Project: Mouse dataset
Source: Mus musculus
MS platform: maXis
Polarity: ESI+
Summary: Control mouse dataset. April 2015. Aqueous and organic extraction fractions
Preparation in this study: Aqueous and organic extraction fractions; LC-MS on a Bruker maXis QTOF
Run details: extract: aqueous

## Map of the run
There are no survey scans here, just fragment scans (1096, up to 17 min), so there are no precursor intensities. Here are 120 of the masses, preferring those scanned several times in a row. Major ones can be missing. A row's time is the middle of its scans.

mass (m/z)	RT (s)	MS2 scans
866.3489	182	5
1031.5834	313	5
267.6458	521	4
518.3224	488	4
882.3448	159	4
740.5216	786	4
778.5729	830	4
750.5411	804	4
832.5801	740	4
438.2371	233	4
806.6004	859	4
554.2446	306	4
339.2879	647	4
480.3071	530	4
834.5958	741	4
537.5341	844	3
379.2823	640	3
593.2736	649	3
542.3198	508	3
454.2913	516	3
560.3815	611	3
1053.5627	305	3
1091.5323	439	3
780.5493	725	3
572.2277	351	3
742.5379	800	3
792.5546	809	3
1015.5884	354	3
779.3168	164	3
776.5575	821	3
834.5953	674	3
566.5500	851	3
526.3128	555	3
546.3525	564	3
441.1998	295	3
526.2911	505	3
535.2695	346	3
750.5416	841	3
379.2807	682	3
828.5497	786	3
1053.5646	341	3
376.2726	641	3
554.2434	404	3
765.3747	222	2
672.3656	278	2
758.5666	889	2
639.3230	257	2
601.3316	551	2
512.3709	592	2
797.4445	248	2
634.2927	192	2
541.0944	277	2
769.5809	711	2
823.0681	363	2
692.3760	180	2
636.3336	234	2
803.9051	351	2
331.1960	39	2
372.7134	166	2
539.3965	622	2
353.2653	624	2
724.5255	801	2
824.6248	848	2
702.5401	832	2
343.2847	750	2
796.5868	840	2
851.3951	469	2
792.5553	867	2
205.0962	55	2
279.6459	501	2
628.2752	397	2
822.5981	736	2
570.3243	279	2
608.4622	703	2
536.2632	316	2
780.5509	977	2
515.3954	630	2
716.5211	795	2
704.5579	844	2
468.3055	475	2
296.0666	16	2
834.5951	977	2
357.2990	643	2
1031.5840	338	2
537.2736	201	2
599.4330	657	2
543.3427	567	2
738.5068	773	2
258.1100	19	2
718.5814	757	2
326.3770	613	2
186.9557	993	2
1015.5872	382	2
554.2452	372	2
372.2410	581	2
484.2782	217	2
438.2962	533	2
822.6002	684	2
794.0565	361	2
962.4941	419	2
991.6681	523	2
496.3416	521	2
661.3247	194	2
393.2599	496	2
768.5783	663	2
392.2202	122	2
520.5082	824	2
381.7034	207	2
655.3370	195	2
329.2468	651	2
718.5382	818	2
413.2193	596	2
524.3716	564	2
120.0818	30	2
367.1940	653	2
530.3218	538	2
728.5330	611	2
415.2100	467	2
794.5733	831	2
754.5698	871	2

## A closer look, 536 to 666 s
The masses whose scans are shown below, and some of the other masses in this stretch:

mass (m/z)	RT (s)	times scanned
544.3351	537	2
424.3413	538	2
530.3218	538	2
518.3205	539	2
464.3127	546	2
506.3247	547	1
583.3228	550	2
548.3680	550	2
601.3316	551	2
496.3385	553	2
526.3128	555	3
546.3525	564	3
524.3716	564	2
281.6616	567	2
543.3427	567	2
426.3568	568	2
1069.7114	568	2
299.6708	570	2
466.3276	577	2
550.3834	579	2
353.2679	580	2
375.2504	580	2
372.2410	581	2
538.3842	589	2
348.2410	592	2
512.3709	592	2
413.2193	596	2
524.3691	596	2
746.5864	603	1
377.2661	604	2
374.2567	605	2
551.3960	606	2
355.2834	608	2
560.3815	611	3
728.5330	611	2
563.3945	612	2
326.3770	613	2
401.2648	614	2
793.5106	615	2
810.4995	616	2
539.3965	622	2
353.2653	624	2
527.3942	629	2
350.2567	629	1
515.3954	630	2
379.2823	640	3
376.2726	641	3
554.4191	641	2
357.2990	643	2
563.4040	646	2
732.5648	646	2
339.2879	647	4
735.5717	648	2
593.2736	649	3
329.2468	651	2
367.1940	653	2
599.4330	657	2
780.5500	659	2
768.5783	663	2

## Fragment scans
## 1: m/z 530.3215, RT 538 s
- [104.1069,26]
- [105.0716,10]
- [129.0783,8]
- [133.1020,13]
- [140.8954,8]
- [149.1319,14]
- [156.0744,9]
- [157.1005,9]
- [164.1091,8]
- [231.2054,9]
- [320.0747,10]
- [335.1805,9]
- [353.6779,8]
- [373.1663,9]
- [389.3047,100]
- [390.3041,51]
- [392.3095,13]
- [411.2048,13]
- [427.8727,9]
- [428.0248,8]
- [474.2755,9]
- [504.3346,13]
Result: [M+H]+ of LPE 22:4, C27H48NO7P (rule-based lipid annotation).
Fragment ions:
149.1319 = C11H17+
157.1005 = C12H13+
389.3047 = C25H41O3+ (C2H8NO4P lost)

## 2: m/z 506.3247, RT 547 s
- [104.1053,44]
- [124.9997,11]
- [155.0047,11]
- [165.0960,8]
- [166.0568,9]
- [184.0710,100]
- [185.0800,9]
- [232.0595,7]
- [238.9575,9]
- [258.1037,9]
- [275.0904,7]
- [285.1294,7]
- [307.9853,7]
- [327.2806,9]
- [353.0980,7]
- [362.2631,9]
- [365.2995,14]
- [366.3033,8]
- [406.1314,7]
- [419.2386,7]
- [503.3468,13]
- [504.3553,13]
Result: Ion formula probably C25H49NO7P+. Likely class: Glycerophospholipids.
Fragment ions:
124.9997 = C2H6O4P+
185.0800 = C9H13O4+

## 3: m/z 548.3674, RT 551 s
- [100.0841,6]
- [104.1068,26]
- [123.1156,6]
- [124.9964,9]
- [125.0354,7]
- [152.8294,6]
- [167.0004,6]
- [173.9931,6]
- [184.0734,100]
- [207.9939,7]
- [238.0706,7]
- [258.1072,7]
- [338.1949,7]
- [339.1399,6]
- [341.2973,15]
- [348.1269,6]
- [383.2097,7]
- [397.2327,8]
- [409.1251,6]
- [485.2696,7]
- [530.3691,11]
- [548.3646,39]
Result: Lipid: LPC 20:2 (C28H54NO7P, [M+H]+).
Fragment ions:
104.1068 = C5H14NO+
123.1156 = C9H15+
125.0354 = C3H10O3P+
173.9931 = C5H5NO4P+
184.0734 = C5H15NO4P+
258.1072 = C8H21NO6P+
397.2327 = C18H38O7P+ (C10H17N lost)
548.3646 = C28H55NO7P+ (precursor)

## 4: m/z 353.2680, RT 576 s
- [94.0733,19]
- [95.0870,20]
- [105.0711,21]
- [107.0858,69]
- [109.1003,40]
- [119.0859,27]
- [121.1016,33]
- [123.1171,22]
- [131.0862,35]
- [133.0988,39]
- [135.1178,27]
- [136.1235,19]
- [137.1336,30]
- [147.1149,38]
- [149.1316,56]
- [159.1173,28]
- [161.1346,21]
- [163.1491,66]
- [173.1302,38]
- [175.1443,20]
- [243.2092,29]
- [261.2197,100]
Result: Composition C21H37O4+; not identified further. This scan alone may not settle the call.

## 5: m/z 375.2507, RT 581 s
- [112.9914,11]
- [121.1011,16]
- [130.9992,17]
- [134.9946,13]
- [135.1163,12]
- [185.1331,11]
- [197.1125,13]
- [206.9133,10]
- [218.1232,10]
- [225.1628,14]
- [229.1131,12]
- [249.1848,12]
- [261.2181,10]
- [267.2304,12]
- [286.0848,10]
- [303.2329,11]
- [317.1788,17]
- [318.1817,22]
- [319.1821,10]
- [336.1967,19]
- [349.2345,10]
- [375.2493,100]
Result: Ion formula probably C21H36NaO4+. This ion alone may not settle the call.

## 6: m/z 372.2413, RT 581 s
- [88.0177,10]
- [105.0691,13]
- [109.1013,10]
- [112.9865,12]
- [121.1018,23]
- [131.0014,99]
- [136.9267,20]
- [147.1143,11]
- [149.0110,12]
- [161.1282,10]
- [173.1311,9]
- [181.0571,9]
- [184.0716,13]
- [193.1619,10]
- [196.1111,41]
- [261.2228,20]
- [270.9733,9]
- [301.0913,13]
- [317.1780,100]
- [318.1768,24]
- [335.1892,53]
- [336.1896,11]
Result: By mass alone: 109.1013 C8H13+, 105.0691 C8H9+. No formula scored well. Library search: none.

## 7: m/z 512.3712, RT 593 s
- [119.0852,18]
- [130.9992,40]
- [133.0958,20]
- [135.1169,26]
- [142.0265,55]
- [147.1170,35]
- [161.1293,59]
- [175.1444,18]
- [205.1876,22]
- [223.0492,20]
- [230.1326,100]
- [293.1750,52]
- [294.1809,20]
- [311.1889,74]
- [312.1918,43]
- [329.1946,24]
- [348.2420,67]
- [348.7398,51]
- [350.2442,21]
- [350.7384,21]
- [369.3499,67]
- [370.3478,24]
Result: Ion formula probably C32H50NO4+.

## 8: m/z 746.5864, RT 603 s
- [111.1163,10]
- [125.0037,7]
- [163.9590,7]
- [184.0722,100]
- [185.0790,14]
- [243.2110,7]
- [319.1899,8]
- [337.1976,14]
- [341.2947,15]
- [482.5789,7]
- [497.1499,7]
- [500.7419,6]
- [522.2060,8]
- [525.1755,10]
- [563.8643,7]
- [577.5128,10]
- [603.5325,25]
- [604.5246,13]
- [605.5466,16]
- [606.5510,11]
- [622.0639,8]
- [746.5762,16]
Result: By mass alone: 111.1163 C8H15+. No formula scored well. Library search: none.

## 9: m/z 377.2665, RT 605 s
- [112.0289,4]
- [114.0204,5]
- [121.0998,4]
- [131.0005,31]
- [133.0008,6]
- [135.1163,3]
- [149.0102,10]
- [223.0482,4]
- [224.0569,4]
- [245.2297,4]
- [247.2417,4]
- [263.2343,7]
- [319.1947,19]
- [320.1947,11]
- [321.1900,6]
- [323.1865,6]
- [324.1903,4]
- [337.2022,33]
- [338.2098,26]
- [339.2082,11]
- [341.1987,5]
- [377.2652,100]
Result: Ion formula probably C23H37O4+. This scan alone may not settle the call. Some main peaks are unassigned, so the spectrum may be mixed.

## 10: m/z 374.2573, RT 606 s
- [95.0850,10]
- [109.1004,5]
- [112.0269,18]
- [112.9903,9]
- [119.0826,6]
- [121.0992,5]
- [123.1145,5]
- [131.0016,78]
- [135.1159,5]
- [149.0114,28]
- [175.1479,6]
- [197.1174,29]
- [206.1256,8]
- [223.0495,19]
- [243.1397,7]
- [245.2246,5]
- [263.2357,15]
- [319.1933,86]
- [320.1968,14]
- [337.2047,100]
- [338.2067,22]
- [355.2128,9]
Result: By mass alone: 109.1004 C8H13+, 95.0850 C7H11+. No formula scored well. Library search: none.

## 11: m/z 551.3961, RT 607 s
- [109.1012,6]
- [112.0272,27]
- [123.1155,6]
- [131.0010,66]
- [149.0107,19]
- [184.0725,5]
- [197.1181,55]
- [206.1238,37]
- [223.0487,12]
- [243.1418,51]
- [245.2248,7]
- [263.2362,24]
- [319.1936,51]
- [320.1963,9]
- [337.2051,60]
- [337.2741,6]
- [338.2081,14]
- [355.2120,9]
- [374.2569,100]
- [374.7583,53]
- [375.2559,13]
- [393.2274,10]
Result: By mass alone: 123.1155 C9H15+, 109.1012 C8H13+. No formula scored well. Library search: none.

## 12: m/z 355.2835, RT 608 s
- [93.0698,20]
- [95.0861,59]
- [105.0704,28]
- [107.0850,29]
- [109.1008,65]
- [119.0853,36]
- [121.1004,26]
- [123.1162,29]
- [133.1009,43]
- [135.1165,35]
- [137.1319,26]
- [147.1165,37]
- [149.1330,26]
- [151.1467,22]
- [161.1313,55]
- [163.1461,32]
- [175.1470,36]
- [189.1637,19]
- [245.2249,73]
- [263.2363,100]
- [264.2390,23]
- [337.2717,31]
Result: Ion C21H39O4+, likely [M+H]+ of C21H38O4; structure open.
Fragment ions:
93.0698 = C7H9+
95.0861 = C7H11+
105.0704 = C8H9+
107.0850 = C8H11+
109.1008 = C8H13+
119.0853 = C9H11+
121.1004 = C9H13+
123.1162 = C9H15+
133.1009 = C10H13+
135.1165 = C10H15+
137.1319 = C10H17+
147.1165 = C11H15+
151.1467 = C11H19+
161.1313 = C12H17+
175.1470 = C13H19+
189.1637 = C14H21+
245.2249 = C18H29+
263.2363 = C18H31O+ (C3H8O3 lost)
337.2717 = C21H37O3+ (H2O lost)

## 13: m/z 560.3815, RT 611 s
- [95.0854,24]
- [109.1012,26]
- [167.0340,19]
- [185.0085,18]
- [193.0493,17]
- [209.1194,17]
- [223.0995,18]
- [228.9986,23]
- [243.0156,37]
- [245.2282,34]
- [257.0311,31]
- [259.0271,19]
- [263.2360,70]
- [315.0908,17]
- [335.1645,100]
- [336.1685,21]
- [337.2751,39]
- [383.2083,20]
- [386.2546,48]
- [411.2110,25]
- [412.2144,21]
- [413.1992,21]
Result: By mass alone: 109.1012 C8H13+, 95.0854 C7H11+. No formula scored well. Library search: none.

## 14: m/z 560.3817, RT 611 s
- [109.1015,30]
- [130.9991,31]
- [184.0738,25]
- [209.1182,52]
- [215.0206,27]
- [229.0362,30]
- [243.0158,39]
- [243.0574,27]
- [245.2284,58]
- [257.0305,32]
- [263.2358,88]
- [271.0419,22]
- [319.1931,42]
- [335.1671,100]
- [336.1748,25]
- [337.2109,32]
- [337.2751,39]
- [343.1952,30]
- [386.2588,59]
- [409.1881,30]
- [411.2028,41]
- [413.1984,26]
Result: By mass alone: 109.1015 C8H13+. No formula scored well. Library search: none.

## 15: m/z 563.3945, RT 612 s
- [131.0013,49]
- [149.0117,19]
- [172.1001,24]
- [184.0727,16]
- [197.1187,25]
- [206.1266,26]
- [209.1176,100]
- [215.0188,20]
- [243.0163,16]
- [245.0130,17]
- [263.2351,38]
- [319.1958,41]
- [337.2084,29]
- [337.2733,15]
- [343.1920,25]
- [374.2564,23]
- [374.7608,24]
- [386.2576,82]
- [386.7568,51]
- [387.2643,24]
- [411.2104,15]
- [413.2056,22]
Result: No formula scored well. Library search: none.

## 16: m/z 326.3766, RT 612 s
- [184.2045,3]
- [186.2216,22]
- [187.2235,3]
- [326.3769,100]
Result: [M]+ of C22H48N: Didecyl-dimethylammonium, CCCCCCCCCC[N+](C)(C)CCCCCCCCCC, or an isomer much like it. Likely class: Organonitrogen compounds.
Fragment ions:
184.2045 = C12H26N+ (C10H22 lost)
186.2216 = C12H28N+ (C10H20 lost)
326.3769 = C22H48N+ (precursor)

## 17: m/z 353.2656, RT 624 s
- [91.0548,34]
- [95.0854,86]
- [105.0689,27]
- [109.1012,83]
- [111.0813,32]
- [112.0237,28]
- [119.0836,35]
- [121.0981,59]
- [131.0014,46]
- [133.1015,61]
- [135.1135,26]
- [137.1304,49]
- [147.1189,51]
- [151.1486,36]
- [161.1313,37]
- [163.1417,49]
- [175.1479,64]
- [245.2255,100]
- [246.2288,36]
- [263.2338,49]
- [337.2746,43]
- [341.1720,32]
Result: By mass alone: 161.1313 C12H17+, 133.1015 C10H13+, 109.1012 C8H13+, 105.0689 C8H9+, 95.0854 C7H11+, 91.0548 C7H7+. Often a marker: 91.0548 (benzyl or tropylium); isomers are possible. Candidate ion formulas, none certain: C21H37O4+, score 0.16. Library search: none.

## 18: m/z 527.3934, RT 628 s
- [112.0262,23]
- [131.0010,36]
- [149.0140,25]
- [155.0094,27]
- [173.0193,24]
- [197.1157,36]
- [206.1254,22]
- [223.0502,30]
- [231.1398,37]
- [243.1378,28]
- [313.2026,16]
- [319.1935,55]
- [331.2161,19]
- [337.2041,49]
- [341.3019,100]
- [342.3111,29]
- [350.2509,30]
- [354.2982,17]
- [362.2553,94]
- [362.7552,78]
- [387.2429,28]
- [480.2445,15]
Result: No formula scored well. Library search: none.

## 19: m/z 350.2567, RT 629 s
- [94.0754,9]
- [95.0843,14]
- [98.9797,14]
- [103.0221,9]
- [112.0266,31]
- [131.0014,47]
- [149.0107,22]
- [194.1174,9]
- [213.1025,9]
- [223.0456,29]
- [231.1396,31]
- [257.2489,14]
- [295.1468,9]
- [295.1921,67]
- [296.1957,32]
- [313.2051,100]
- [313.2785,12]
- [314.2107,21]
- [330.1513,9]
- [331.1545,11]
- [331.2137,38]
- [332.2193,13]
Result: No formula scored well. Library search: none.

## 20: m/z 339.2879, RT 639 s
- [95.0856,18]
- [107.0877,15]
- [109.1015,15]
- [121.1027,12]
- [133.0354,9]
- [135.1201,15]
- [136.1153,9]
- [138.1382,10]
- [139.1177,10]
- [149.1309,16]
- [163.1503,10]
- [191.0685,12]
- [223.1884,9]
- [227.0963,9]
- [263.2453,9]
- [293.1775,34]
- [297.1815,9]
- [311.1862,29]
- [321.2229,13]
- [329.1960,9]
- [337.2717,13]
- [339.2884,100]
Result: Ion formula probably C21H39O3+.

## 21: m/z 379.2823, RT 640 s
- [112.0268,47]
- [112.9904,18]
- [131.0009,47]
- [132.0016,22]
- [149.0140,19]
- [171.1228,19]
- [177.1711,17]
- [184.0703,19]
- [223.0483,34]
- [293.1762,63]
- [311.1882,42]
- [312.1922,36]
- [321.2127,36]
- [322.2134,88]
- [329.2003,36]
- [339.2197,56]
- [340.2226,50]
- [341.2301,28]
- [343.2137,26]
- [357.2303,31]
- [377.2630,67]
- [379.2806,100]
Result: Ion formula probably C23H39O4+. This scan alone may not settle the call. Some main peaks are unassigned, so the spectrum may be mixed.

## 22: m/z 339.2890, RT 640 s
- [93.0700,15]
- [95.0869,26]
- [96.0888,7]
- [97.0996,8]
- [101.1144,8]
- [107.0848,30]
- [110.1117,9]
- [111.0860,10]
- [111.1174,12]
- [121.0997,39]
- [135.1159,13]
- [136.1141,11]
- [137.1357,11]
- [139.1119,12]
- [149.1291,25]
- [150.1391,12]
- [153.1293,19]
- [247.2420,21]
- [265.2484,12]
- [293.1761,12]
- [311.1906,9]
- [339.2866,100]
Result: Composition C21H39O3+; not identified further.

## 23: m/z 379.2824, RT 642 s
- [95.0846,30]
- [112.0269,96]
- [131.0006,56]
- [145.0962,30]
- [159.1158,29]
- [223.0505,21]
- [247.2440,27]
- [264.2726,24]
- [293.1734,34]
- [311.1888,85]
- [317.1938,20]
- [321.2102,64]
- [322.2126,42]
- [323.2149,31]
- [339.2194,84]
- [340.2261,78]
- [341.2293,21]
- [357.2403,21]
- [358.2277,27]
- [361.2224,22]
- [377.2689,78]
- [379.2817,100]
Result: Ion formula probably C23H39O4+. This scan alone may not settle the call. Some main peaks are unassigned, so the spectrum may be mixed.

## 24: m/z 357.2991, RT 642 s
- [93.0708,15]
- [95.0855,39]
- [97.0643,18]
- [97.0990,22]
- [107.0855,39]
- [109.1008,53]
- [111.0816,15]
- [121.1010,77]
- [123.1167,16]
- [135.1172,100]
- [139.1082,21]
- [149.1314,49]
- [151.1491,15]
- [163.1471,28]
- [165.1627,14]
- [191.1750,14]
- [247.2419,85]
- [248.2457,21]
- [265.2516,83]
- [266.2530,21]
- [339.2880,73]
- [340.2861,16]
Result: [M+H]+ of C21H40O4. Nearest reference: MG 18:1; the fit is partial. Belongs to monoacylglycerol.
Fragment ions:
95.0855 = C7H11+
97.0643 = C6H9O+
107.0855 = C8H11+
109.1008 = C8H13+
121.1010 = C9H13+
123.1167 = C9H15+
135.1172 = C10H15+
149.1314 = C11H17+
163.1471 = C12H19+
165.1627 = C12H21+ (C9H20O4 lost)
247.2419 = C18H31+
265.2516 = C18H33O+ (C3H8O3 lost)
339.2880 = C21H39O3+ (H2O lost)

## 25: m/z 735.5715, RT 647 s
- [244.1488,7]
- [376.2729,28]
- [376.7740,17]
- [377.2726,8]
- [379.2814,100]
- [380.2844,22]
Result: Elutes with scan 24, and the two masses fit one molecule, C21H40O4, as [M+H]+ there and [2M+Na]+ here. So this ion is probably C42H80NaO8+.

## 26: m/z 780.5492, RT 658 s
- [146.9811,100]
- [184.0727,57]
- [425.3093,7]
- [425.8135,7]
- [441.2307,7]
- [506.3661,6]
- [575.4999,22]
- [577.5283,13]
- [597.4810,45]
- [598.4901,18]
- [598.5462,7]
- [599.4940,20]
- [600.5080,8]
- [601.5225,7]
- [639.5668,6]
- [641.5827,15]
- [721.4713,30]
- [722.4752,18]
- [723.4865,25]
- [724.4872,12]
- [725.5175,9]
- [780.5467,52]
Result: Ion formula probably C44H79NO8P+. Likely class: Glycerophospholipids.
Fragment ions:
184.0727 = C5H15NO4P+
575.4999 = C37H67O4+
598.4901 = C35H69NO4P+ (C9H10O4 lost)
639.5668 = C43H75O3+ (CH4NO5P lost)
641.5827 = C43H77O3+ (CH2NO5P lost)
722.4752 = C40H69NO8P+ (C4H10 lost)
780.5467 = C44H79NO8P+ (precursor)

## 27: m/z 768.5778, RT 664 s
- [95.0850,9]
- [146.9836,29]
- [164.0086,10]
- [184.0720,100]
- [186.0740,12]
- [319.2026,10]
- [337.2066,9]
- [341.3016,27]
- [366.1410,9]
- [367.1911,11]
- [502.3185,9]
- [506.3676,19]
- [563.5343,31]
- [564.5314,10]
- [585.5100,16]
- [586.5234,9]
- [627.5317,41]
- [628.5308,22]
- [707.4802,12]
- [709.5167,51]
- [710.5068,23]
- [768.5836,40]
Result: By mass alone: 95.0850 C7H11+. No formula scored well. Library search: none.

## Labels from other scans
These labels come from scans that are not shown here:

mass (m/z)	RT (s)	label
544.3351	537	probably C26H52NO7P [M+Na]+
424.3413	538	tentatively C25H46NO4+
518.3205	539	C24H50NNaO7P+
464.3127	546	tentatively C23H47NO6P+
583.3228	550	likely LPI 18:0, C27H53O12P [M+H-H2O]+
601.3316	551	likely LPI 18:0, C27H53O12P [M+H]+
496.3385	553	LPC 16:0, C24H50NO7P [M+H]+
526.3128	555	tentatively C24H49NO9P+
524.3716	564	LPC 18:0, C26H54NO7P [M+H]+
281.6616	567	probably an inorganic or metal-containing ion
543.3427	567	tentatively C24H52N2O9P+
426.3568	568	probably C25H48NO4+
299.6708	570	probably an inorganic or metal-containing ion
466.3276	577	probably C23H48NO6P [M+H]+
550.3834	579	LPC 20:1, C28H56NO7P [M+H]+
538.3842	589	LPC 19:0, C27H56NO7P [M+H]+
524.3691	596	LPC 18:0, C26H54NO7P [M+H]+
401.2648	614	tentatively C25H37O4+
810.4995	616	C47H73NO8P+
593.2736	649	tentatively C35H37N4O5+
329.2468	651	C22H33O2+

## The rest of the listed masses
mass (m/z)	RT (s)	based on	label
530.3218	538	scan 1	LPE 22:4, C27H48NO7P [M+H]+
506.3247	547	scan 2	tentatively C25H49NO7P+
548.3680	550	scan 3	LPC 20:2, C28H54NO7P [M+H]+
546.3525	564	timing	probably [M+Na]+ of the molecule that gives 524.3716 (LPC 18:0)
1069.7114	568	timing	probably [2M+Na]+ of the molecule that gives 524.3716 (LPC 18:0)
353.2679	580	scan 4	probably C21H37O4+
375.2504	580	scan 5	tentatively C21H36NaO4+
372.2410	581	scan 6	unknown
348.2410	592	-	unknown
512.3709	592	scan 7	tentatively C32H50NO4+
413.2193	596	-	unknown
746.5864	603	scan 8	unknown
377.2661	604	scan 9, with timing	tentatively C23H37O4+ (the spectrum may be mixed), though it may just be [M+Na]+ of the molecule that gives 355.2834 (C21H38O4)
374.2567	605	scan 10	unknown
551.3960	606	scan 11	unknown
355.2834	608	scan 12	probably C21H38O4 [M+H]+
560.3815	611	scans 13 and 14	unknown
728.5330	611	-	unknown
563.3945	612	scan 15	unknown
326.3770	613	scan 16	Didecyl-dimethylammonium or an isomer, C22H48N [M]+, usually a lab contaminant
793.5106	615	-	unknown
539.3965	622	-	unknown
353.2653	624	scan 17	unknown
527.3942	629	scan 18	unknown
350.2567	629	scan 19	unknown
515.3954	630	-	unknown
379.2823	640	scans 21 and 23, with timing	tentatively C23H39O4+ (the spectrum may be mixed), though it may just be [M+Na]+ of the molecule that gives 357.2990 (tentatively MG 18:1 or an isomer)
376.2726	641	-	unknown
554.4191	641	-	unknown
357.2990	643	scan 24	tentatively MG 18:1 or an isomer, C21H40O4 [M+H]+
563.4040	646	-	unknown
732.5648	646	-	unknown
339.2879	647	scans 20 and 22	tentatively C21H39O3+
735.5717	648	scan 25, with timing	probably [2M+Na]+ of the molecule that gives 357.2990 (tentatively MG 18:1 or an isomer)
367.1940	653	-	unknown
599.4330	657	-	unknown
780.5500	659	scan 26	tentatively C44H79NO8P+
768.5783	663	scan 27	unknown

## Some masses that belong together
- At 564 s, 3 masses probably come from one molecule, LPC 18:0 (C26H54NO7P): 524.3716 [M+H]+, 546.3525 [M+Na]+ and 1069.7114 [2M+Na]+.
- At 643 s, 2 masses probably come from one molecule, tentatively MG 18:1 or an isomer (C21H40O4): 357.2990 [M+H]+ and 735.5717 [2M+Na]+.